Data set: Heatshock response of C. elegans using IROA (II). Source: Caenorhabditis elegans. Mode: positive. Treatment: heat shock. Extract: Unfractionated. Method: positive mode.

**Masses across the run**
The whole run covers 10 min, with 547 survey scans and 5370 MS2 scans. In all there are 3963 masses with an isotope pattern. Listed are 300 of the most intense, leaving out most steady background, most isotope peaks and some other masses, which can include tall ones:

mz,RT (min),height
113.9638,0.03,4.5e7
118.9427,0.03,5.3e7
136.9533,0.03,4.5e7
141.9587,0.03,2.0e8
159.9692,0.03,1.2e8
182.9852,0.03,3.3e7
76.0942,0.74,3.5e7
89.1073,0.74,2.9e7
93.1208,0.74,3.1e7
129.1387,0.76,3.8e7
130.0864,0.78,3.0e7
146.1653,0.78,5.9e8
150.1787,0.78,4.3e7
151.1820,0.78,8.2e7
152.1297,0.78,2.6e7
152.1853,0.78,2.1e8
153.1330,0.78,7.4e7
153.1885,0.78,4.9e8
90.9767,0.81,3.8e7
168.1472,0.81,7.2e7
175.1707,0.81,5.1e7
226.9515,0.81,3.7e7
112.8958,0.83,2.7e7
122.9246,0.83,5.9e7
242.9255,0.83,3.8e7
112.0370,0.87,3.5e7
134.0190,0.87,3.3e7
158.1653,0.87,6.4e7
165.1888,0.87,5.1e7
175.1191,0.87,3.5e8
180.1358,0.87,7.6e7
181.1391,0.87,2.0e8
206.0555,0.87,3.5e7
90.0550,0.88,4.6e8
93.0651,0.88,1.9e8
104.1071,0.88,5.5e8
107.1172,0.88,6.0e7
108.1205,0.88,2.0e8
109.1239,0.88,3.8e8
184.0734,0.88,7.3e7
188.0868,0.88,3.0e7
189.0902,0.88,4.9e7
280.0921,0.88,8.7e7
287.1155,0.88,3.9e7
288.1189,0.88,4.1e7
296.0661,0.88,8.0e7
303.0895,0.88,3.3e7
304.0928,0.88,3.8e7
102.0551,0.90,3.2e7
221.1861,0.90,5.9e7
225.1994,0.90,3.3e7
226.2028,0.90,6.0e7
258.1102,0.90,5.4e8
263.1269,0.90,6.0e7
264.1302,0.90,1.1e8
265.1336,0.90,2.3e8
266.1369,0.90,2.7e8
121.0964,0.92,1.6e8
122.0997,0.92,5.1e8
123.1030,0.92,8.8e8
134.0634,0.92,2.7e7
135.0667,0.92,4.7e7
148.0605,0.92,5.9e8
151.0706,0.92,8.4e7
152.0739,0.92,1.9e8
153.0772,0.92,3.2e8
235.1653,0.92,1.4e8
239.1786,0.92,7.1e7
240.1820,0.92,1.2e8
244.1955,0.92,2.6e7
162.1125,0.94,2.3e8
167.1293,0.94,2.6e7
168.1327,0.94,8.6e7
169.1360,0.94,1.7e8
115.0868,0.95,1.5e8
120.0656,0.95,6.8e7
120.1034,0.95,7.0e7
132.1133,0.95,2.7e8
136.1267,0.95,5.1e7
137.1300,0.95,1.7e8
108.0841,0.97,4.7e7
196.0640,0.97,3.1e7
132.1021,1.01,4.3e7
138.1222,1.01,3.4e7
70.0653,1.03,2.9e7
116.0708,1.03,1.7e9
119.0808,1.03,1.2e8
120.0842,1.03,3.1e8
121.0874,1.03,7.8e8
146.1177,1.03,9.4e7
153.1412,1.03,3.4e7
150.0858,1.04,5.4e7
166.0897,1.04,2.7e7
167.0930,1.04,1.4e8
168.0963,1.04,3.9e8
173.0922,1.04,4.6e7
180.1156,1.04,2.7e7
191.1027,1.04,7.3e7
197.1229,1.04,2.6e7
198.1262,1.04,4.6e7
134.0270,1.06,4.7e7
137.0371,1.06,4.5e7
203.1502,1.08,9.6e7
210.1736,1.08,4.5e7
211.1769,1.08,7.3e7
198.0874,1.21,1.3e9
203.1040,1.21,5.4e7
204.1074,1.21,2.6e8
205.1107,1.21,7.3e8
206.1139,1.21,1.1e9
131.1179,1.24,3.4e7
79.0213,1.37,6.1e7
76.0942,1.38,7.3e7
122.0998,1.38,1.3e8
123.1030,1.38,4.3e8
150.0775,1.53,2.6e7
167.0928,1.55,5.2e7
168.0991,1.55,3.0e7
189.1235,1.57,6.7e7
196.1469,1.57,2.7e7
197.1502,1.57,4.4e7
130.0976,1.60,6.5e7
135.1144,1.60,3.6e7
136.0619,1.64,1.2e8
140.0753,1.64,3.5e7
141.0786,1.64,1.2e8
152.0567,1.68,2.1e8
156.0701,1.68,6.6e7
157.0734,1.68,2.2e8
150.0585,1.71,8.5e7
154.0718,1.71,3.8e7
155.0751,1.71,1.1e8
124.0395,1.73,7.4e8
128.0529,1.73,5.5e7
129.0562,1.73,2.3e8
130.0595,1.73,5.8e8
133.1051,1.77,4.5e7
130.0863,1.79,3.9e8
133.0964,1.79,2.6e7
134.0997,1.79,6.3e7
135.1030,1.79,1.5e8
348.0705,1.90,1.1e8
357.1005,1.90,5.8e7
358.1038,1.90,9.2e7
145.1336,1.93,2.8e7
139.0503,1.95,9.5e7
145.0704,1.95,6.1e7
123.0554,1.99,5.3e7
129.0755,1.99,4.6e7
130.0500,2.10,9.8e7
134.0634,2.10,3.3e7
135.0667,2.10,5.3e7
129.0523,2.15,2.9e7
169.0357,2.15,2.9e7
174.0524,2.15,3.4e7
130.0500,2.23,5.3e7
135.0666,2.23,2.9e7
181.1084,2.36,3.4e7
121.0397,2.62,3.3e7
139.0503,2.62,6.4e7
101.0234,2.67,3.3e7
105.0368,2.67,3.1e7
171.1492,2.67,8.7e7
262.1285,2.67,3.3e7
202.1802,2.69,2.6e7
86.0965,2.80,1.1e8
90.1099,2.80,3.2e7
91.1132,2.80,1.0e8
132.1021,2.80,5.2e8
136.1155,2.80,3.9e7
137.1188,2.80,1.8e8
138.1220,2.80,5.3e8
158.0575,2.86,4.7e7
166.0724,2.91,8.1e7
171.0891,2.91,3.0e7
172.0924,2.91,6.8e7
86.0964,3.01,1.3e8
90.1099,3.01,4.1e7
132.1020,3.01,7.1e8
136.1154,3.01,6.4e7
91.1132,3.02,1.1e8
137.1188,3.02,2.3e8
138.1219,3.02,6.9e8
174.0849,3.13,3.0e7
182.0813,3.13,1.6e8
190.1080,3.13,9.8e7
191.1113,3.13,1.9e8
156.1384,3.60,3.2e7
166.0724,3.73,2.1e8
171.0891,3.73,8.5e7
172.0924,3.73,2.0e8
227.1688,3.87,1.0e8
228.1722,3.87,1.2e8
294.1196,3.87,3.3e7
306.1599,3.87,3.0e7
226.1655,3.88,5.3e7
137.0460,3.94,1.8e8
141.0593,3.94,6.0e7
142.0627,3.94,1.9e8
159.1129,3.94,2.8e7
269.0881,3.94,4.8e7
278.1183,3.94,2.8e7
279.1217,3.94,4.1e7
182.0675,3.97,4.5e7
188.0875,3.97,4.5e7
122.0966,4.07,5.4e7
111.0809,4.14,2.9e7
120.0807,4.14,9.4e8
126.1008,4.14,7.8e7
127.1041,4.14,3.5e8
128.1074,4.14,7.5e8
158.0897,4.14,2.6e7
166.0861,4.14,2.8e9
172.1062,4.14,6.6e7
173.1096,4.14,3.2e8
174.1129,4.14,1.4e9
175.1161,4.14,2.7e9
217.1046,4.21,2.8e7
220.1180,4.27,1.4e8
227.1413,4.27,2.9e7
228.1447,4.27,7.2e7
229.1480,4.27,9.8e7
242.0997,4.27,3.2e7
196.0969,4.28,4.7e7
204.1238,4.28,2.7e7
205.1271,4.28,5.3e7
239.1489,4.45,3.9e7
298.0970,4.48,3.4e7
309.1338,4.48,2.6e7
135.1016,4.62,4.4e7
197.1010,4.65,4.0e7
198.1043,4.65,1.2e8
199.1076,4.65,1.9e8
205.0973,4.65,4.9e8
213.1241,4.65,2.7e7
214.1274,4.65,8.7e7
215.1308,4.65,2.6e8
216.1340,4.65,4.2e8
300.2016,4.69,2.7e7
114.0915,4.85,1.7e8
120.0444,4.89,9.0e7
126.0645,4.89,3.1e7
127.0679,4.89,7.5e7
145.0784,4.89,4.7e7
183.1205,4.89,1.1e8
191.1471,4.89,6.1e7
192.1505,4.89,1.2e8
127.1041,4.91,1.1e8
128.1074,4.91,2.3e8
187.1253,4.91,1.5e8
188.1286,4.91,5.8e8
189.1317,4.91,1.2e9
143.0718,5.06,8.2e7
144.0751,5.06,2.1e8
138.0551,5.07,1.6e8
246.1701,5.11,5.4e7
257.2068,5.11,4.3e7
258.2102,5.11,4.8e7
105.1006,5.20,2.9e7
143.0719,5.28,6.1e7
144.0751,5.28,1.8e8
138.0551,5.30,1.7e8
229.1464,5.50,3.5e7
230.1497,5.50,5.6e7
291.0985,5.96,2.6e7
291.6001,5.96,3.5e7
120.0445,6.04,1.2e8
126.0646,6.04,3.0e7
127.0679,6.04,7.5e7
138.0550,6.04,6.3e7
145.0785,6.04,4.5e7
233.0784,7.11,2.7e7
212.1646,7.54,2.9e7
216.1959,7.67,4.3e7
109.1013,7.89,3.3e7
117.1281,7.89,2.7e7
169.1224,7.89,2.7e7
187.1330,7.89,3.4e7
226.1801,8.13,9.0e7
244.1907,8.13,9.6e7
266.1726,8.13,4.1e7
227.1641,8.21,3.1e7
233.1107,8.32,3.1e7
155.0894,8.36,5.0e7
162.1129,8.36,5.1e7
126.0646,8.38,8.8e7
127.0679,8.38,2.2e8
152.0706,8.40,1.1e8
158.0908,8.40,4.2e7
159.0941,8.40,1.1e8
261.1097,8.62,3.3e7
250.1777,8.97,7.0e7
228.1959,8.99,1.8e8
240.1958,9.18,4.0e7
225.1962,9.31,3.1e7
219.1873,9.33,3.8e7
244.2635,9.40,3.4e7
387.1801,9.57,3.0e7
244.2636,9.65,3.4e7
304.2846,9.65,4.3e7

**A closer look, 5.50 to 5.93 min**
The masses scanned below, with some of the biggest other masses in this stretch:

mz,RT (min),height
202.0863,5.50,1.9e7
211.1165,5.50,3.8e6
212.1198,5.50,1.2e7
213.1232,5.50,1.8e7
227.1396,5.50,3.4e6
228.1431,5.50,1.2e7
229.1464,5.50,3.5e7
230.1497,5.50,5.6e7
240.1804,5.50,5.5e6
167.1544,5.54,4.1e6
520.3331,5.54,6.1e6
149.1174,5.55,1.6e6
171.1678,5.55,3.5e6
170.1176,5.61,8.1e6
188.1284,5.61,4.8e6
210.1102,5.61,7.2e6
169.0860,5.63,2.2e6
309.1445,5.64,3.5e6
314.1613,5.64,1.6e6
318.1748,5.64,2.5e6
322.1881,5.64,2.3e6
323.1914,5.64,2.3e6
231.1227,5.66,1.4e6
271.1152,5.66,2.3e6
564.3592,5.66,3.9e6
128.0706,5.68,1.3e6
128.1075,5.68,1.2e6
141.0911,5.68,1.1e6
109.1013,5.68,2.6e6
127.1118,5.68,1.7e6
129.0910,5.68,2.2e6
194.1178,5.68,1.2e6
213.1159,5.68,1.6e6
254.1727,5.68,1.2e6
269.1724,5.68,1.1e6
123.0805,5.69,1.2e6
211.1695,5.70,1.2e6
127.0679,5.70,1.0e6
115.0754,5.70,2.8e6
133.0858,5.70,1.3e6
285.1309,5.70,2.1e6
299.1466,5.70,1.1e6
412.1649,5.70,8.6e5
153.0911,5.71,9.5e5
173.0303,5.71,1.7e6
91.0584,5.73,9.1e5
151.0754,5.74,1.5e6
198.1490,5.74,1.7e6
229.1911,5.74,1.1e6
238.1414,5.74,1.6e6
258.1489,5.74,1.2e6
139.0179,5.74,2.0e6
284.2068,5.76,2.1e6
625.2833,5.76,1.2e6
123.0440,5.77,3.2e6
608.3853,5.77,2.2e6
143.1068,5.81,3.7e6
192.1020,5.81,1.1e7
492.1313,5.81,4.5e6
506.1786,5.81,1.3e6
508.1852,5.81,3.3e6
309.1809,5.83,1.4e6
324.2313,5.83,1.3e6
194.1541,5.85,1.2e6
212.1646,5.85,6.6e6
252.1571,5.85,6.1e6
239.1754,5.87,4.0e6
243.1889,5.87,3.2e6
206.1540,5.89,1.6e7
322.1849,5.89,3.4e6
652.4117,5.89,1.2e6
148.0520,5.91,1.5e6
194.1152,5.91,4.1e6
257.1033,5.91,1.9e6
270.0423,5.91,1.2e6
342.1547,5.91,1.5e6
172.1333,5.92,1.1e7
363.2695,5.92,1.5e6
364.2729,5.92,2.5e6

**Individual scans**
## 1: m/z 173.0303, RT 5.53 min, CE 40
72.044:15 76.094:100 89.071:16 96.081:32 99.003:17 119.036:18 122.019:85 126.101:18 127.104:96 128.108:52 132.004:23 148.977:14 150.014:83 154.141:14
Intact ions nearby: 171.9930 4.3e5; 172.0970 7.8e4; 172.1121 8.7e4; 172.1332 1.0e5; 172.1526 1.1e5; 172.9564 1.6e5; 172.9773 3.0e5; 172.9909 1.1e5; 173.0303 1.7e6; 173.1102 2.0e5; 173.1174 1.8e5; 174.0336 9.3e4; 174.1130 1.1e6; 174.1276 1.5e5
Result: No confident match or formula.

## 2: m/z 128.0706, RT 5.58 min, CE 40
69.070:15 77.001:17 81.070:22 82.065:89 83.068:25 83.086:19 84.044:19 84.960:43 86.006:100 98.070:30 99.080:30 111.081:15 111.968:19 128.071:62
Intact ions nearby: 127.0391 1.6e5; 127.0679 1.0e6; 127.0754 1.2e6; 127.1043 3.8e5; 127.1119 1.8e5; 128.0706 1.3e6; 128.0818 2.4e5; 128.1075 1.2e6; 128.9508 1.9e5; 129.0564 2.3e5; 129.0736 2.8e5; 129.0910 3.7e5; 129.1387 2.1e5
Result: Mass differences fit CH2O2 to 82.065. Small ions: 84.044 C4H6NO+, 82.065 C5H8N+, 81.070 C6H9+, 69.070 C5H9+. Often a marker: 84.044 (glutamate or glutamine fragment); isomers are possible. The spectrum may be mixed.

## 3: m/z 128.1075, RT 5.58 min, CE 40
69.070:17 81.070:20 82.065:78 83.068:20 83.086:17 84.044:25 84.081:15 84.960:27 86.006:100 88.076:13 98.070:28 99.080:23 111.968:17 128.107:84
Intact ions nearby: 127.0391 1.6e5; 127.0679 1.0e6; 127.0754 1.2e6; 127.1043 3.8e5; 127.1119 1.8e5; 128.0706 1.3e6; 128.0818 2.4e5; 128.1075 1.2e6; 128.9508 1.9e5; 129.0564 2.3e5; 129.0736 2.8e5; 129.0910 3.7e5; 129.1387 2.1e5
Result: Ion formula C7H14NO+; adduct and structure open. May be an in-source fragment. The spectrum may be mixed.

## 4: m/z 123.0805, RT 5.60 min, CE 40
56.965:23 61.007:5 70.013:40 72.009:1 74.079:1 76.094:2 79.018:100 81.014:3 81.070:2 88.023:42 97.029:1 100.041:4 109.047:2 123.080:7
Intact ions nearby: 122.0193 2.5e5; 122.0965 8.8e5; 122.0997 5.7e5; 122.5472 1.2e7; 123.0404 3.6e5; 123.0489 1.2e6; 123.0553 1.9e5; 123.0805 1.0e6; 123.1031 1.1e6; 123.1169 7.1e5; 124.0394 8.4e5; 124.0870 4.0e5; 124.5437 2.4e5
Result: C8H11O+; most likely C8H10O as [M+H]+. No structure assigned. Much of the strong signal is not assigned to this ion. The spectrum may be mixed.

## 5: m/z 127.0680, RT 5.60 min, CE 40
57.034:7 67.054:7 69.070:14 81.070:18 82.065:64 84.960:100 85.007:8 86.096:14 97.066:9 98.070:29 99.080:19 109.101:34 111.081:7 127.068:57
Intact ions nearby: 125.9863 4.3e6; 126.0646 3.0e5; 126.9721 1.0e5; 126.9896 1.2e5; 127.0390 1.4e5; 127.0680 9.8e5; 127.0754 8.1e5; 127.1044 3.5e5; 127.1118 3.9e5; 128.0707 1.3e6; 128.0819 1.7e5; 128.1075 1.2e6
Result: Unknown. The spectrum may be mixed.

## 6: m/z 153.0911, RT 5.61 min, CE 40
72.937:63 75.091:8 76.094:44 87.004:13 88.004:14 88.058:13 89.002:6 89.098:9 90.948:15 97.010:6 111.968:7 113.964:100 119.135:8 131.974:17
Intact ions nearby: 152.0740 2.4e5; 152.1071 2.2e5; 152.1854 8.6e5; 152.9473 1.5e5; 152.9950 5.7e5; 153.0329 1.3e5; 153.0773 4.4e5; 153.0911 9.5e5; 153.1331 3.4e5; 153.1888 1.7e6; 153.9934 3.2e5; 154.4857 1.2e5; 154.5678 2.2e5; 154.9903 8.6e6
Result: Tentative composition C9H13O2+. This ion alone may not settle the call. Much of the strong signal is not assigned to this ion. The spectrum may be mixed.

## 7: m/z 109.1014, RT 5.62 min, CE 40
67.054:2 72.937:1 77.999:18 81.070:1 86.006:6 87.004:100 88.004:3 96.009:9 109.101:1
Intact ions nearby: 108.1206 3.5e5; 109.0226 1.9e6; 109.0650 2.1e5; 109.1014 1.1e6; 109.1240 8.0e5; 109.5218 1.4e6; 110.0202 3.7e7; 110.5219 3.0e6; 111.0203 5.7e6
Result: Tentative composition C8H13+. This spectrum alone may not be enough to confirm it. Much of the strong signal is not assigned to this ion. The spectrum may be mixed.

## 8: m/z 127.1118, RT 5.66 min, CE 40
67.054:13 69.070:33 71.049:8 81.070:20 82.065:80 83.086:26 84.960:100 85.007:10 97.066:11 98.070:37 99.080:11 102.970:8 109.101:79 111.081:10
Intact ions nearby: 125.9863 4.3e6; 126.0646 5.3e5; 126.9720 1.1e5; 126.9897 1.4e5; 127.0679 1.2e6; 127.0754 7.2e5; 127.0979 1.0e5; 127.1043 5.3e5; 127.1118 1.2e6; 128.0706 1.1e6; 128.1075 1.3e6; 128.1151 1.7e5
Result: C8H15O+; most likely C8H14O as [M+H]+. No structure assigned. The spectrum may be mixed.

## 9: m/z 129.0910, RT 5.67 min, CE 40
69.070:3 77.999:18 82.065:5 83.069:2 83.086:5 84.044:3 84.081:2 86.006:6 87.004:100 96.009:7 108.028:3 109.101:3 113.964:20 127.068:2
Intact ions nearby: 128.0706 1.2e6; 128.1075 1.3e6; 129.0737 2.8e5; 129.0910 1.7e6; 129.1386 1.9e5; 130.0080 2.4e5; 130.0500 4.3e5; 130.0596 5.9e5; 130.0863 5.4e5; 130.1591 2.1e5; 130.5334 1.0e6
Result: Tentative composition C7H13O2+. Much of the strong signal is not assigned to this ion.

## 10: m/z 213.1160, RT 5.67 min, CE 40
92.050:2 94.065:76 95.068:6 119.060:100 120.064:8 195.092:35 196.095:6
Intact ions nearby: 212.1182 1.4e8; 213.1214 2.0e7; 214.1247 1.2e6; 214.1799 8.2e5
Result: Small ions: 94.065 C6H8N+. The spectrum may be mixed.

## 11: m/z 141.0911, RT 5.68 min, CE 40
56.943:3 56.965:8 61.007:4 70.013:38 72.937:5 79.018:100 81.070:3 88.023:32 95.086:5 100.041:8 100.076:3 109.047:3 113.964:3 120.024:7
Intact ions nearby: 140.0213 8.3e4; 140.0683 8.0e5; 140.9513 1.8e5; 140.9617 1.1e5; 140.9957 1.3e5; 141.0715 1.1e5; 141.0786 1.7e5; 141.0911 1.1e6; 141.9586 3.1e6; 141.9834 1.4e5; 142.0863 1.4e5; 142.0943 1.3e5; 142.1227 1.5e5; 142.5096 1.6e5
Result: C8H13O2+; most likely C8H12O2 as [M+H]+. No structure assigned.
Chance of each structure for C8H12O2 [M+H]+: 2E,5-Hexadienyl acetate, C=CCC=CCOC(C)=O: 13%; not listed: 87%
Assigned peaks: 79.018 = C5H3O+; 95.086 = C7H11+ (CH2O2 lost)

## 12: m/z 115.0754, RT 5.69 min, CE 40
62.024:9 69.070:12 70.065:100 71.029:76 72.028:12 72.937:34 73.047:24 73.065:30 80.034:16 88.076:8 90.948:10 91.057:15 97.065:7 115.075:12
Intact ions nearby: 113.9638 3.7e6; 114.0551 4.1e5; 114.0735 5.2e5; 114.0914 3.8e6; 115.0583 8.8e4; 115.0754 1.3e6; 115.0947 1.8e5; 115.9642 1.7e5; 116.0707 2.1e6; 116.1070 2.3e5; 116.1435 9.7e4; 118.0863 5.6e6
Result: Mass differences fit C2H2O to 73.065, CH2O2 to 69.070. Small ions: 97.065 C6H9O+, 73.065 C4H9O+, 70.065 C4H8N+, 69.070 C5H9+. Often a marker: 70.065 (proline immonium); isomers are possible.

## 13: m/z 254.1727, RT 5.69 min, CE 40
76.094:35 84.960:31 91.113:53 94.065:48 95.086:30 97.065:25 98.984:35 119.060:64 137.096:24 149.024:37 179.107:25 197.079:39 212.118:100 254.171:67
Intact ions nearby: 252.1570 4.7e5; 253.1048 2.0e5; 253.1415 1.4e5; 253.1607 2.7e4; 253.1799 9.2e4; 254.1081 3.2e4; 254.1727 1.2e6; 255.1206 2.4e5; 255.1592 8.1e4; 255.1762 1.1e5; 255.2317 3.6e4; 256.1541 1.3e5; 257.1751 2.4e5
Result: No annotation.

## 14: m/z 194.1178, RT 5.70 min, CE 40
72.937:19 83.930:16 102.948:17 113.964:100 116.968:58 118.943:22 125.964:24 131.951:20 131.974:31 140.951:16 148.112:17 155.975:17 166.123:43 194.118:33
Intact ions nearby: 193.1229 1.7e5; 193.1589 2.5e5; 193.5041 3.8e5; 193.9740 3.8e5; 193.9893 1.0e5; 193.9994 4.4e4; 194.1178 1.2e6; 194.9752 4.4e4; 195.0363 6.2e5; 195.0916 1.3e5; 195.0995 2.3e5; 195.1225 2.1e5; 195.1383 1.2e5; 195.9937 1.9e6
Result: Tentative composition C11H16NO2+. This spectrum alone may not be enough to confirm it. Much of the strong signal is not assigned to this ion.

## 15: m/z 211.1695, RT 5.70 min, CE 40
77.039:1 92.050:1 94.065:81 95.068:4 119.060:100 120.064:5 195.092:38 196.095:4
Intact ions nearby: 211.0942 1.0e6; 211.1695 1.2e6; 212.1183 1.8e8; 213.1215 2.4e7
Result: No annotation. The spectrum may be mixed.

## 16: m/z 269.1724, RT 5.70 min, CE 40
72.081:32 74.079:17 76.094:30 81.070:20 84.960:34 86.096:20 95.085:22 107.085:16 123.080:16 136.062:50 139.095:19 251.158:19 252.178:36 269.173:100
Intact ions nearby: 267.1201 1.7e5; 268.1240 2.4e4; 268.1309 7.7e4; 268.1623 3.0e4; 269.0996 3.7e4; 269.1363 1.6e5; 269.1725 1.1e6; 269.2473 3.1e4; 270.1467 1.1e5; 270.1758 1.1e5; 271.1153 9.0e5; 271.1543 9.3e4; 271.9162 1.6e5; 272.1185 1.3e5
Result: Small ions: 136.062 C5H6N5+, 86.096 C5H12N+, 72.081 C4H10N+. Often a marker: 136.062 (protonated adenine); isomers are possible.

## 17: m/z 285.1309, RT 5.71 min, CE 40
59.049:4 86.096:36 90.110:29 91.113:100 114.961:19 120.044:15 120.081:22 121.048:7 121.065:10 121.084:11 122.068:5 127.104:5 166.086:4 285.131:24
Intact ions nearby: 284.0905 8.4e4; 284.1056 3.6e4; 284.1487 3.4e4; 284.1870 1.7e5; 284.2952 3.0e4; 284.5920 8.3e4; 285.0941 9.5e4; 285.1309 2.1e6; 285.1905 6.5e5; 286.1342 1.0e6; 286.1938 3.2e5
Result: Small ions: 121.065 C8H9O+, 120.081 C8H10N+, 86.096 C5H12N+. Often a marker: 120.081 (phenylalanine immonium), 86.096 (leucine or isoleucine immonium); isomers are possible.

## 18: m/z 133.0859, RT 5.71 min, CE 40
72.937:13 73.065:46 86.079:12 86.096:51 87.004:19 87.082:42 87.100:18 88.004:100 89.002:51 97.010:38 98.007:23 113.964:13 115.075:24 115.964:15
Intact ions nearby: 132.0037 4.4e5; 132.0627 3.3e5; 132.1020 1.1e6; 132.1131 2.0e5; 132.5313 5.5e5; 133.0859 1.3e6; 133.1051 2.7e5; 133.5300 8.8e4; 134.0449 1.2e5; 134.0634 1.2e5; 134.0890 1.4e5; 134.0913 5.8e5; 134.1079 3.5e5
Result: Mass differences fit H2O to 115.075, C2H4O2 to 73.065. Small ions: 115.075 C6H11O2+, 73.065 C4H9O+.

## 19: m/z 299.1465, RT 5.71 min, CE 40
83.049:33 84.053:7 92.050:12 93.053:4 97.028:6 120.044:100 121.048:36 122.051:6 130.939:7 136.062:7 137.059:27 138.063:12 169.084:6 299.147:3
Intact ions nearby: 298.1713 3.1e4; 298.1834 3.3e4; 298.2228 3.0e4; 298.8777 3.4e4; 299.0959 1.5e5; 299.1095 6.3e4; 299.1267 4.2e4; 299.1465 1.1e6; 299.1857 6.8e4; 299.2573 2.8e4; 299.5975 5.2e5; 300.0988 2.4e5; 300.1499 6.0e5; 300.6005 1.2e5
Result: Small ions: 136.062 C5H6N5+, 97.028 C5H5O2+, 92.050 C6H6N+, 83.049 C5H7O+.

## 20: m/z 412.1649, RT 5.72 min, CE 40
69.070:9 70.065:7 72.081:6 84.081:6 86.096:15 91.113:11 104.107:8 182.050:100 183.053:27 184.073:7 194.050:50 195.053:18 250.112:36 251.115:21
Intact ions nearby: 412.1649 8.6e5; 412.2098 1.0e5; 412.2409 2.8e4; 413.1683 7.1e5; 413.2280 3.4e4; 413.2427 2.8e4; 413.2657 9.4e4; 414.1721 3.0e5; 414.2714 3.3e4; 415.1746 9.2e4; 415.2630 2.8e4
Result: Mass differences fit C6H10O5 to 250.112. Small ions: 104.107 C5H14NO+, 86.096 C5H12N+, 84.081 C5H10N+, 72.081 C4H10N+, 70.065 C4H8N+, 69.070 C5H9+.

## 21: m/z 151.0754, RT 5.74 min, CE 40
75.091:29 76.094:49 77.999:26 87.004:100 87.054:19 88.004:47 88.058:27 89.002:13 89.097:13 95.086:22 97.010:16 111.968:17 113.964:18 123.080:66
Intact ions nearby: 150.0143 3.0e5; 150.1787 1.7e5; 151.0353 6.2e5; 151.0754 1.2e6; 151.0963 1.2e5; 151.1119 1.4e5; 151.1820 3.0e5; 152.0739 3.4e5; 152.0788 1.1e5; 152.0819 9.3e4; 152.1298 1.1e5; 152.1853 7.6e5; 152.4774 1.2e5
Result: Tentative composition C9H11O2+. Much of the strong signal is not assigned to this ion. The spectrum may be mixed.

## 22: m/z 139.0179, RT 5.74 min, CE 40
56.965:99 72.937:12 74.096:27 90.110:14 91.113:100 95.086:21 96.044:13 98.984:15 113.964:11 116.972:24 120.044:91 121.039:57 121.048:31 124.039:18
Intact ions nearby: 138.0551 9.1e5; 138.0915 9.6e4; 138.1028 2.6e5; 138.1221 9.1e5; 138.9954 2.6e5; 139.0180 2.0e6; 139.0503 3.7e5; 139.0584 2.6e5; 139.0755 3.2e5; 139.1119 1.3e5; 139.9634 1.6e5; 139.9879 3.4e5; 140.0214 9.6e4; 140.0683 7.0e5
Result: Unassigned.

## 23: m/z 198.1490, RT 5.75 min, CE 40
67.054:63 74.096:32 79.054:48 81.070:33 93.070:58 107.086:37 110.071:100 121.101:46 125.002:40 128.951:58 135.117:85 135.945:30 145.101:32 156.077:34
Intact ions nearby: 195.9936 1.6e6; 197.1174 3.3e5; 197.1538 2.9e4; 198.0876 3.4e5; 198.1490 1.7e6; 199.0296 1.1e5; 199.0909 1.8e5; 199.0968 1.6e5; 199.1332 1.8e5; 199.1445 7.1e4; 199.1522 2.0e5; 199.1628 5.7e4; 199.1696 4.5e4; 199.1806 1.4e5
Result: Tentative composition C11H20NO2+.
Assigned peaks: 67.054 = C5H7+; 74.096 = C4H12N+; 79.054 = C6H7+; 81.070 = C6H9+; 93.070 = C7H9+; 107.086 = C8H11+ (C3H9NO2 lost); 121.101 = C9H13+ (C2H7NO2 lost); 135.117 = C10H15+ (CH5NO2 lost); 145.101 = C11H13+ (2 H2O + NH3 lost)

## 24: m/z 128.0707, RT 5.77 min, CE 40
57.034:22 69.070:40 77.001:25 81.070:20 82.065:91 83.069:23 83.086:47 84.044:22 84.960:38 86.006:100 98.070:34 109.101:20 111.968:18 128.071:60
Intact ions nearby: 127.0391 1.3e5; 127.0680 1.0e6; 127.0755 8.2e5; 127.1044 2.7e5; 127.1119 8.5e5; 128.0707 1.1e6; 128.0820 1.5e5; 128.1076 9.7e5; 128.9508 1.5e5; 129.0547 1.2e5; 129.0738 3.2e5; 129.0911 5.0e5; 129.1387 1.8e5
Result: Mass differences fit CH2O2 to 82.065. Small ions: 84.044 C4H6NO+, 82.065 C5H8N+, 81.070 C6H9+, 69.070 C5H9+, 57.034 C3H5O+. Often a marker: 84.044 (glutamate or glutamine fragment); isomers are possible. The spectrum may be mixed.

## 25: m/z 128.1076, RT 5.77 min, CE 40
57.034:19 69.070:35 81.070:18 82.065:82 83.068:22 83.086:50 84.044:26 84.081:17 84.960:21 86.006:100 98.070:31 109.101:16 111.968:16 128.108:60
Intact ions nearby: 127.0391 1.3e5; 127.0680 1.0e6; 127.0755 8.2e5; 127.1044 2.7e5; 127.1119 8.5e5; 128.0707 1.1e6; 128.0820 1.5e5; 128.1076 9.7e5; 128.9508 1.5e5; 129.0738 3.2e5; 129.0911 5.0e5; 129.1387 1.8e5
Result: Mass differences fit CH3NO to 83.086, C2H6O to 82.065. Small ions: 84.081 C5H10N+, 84.044 C4H6NO+, 83.086 C6H11+, 82.065 C5H8N+, 81.070 C6H9+, 69.070 C5H9+, 57.034 C3H5O+. Often a marker: 84.081 (lysine or pipecolate immonium), 84.044 (glutamate or glutamine fragment); isomers are possible. The spectrum may be mixed.

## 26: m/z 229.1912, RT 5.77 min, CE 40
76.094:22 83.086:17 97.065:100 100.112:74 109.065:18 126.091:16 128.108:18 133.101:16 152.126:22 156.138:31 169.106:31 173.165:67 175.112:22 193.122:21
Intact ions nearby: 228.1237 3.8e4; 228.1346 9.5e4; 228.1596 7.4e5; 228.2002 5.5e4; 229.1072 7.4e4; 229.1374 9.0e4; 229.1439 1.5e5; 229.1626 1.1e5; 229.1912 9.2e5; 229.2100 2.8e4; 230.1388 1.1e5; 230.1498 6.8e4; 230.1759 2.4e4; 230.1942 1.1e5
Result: Ion formula C12H25N2O2+; adduct and structure open. This ion alone may not settle the call.
Assigned peaks: 83.086 = C6H11+; 97.065 = C6H9O+; 100.112 = C6H14N+; 109.065 = C7H9O+; 126.091 = C7H12NO+; 128.108 = C7H14NO+; 133.101 = C10H13+; 156.138 = C9H18NO+ (C3H7NO lost); 173.165 = C9H21N2O+ (C3H4O lost)

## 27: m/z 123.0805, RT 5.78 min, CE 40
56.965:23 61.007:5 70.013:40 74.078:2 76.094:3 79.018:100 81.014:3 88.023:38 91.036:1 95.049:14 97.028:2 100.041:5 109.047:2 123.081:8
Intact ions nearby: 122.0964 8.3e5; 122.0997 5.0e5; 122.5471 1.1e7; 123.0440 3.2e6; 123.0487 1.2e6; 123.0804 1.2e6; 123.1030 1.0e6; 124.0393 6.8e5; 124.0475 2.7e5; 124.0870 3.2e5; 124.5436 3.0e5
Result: C8H11O+; most likely C8H10O as [M+H]+. No structure assigned.
Assigned peaks: 79.018 = C5H3O+ (C3H8 lost); 95.049 = C6H7O+ (C2H4 lost); 123.081 = C8H11O+ (precursor)

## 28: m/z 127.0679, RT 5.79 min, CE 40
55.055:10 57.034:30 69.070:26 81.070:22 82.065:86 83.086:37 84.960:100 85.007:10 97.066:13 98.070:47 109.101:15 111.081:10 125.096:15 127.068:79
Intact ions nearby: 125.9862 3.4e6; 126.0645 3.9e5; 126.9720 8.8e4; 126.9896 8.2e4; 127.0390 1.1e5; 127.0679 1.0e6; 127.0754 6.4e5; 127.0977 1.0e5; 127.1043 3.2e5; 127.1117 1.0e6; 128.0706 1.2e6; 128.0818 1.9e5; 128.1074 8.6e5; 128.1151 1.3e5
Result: Unassigned. The spectrum may be mixed.

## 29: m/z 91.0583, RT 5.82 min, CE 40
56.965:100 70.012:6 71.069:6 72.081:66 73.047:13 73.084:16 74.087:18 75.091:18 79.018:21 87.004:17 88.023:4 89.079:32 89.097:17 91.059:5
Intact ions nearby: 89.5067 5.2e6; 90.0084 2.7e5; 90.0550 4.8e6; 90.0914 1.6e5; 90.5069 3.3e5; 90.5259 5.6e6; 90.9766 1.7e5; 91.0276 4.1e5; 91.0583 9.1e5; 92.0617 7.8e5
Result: Tentative composition C3H8NO2+. What was isolated is the M+1 isotope of that ion. The spectrum may be mixed.

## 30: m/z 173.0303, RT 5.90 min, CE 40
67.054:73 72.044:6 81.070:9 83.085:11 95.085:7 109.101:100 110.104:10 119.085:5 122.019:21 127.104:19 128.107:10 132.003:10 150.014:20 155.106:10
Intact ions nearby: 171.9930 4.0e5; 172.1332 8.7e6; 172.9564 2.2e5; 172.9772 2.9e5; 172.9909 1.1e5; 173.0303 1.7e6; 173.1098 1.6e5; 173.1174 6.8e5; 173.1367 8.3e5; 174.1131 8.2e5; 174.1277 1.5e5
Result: No annotation. The spectrum may be mixed.

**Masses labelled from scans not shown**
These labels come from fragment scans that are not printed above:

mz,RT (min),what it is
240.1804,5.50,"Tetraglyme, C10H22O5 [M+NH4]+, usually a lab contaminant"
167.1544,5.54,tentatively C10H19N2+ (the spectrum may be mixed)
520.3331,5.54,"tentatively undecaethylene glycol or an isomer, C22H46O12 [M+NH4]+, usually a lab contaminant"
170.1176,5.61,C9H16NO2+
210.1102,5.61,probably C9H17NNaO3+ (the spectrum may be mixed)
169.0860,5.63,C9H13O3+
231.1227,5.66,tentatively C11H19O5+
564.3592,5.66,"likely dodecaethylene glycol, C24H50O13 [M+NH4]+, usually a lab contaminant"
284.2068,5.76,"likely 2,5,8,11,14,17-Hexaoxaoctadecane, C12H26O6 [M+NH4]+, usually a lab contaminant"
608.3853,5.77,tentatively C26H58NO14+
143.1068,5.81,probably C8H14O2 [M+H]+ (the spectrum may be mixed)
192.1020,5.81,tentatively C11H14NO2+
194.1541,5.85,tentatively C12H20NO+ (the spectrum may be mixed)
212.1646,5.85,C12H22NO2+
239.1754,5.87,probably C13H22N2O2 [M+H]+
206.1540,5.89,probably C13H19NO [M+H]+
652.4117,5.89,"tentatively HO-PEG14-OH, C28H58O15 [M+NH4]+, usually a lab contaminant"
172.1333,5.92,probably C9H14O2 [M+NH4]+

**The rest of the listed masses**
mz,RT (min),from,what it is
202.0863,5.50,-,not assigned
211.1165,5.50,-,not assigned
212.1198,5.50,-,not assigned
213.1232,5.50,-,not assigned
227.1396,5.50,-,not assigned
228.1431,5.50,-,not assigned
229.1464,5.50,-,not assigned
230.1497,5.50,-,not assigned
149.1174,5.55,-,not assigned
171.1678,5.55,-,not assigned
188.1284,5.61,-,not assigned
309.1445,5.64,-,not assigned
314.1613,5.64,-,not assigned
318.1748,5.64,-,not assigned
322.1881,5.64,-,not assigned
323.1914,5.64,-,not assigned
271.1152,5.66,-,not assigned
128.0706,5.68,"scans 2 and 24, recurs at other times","not assigned (perhaps background, or a peak's tail)"
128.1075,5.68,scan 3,probably C7H14NO+ (the spectrum may be mixed)
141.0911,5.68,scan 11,probably C8H12O2 [M+H]+
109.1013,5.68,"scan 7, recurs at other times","tentatively C8H13+ (the spectrum may be mixed) (perhaps background, or a peak's tail)"
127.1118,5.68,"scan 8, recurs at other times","probably C8H14O [M+H]+ (the spectrum may be mixed) (perhaps background, or a peak's tail)"
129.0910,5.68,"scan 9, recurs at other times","tentatively C7H13O2+ (the spectrum may be mixed) (perhaps background, or a peak's tail)"
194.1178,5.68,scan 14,tentatively C11H16NO2+ (the spectrum may be mixed)
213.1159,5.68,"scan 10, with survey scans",probably an isotope peak of 212.1183
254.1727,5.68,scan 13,not assigned
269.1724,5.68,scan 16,not assigned
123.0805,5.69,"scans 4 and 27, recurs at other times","probably C8H10O [M+H]+ (the spectrum may be mixed) (perhaps background, or a peak's tail)"
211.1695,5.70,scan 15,not assigned
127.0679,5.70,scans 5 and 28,not assigned
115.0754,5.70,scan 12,not assigned
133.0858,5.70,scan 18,not assigned
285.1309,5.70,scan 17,not assigned
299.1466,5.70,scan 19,not assigned
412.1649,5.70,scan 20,not assigned
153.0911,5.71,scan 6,tentatively C9H13O2+ (the spectrum may be mixed)
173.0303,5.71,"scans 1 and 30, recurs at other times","not assigned (perhaps background, or a peak's tail)"
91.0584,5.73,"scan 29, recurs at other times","perhaps an isotope peak of C3H8NO2+ (perhaps background, or a peak's tail)"
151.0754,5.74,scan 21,tentatively C9H11O2+ (the spectrum may be mixed)
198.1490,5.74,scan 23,tentatively C11H20NO2+
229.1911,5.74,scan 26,probably C12H25N2O2+
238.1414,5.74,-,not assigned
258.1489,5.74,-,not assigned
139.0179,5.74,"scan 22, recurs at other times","not assigned (perhaps background, or a peak's tail)"
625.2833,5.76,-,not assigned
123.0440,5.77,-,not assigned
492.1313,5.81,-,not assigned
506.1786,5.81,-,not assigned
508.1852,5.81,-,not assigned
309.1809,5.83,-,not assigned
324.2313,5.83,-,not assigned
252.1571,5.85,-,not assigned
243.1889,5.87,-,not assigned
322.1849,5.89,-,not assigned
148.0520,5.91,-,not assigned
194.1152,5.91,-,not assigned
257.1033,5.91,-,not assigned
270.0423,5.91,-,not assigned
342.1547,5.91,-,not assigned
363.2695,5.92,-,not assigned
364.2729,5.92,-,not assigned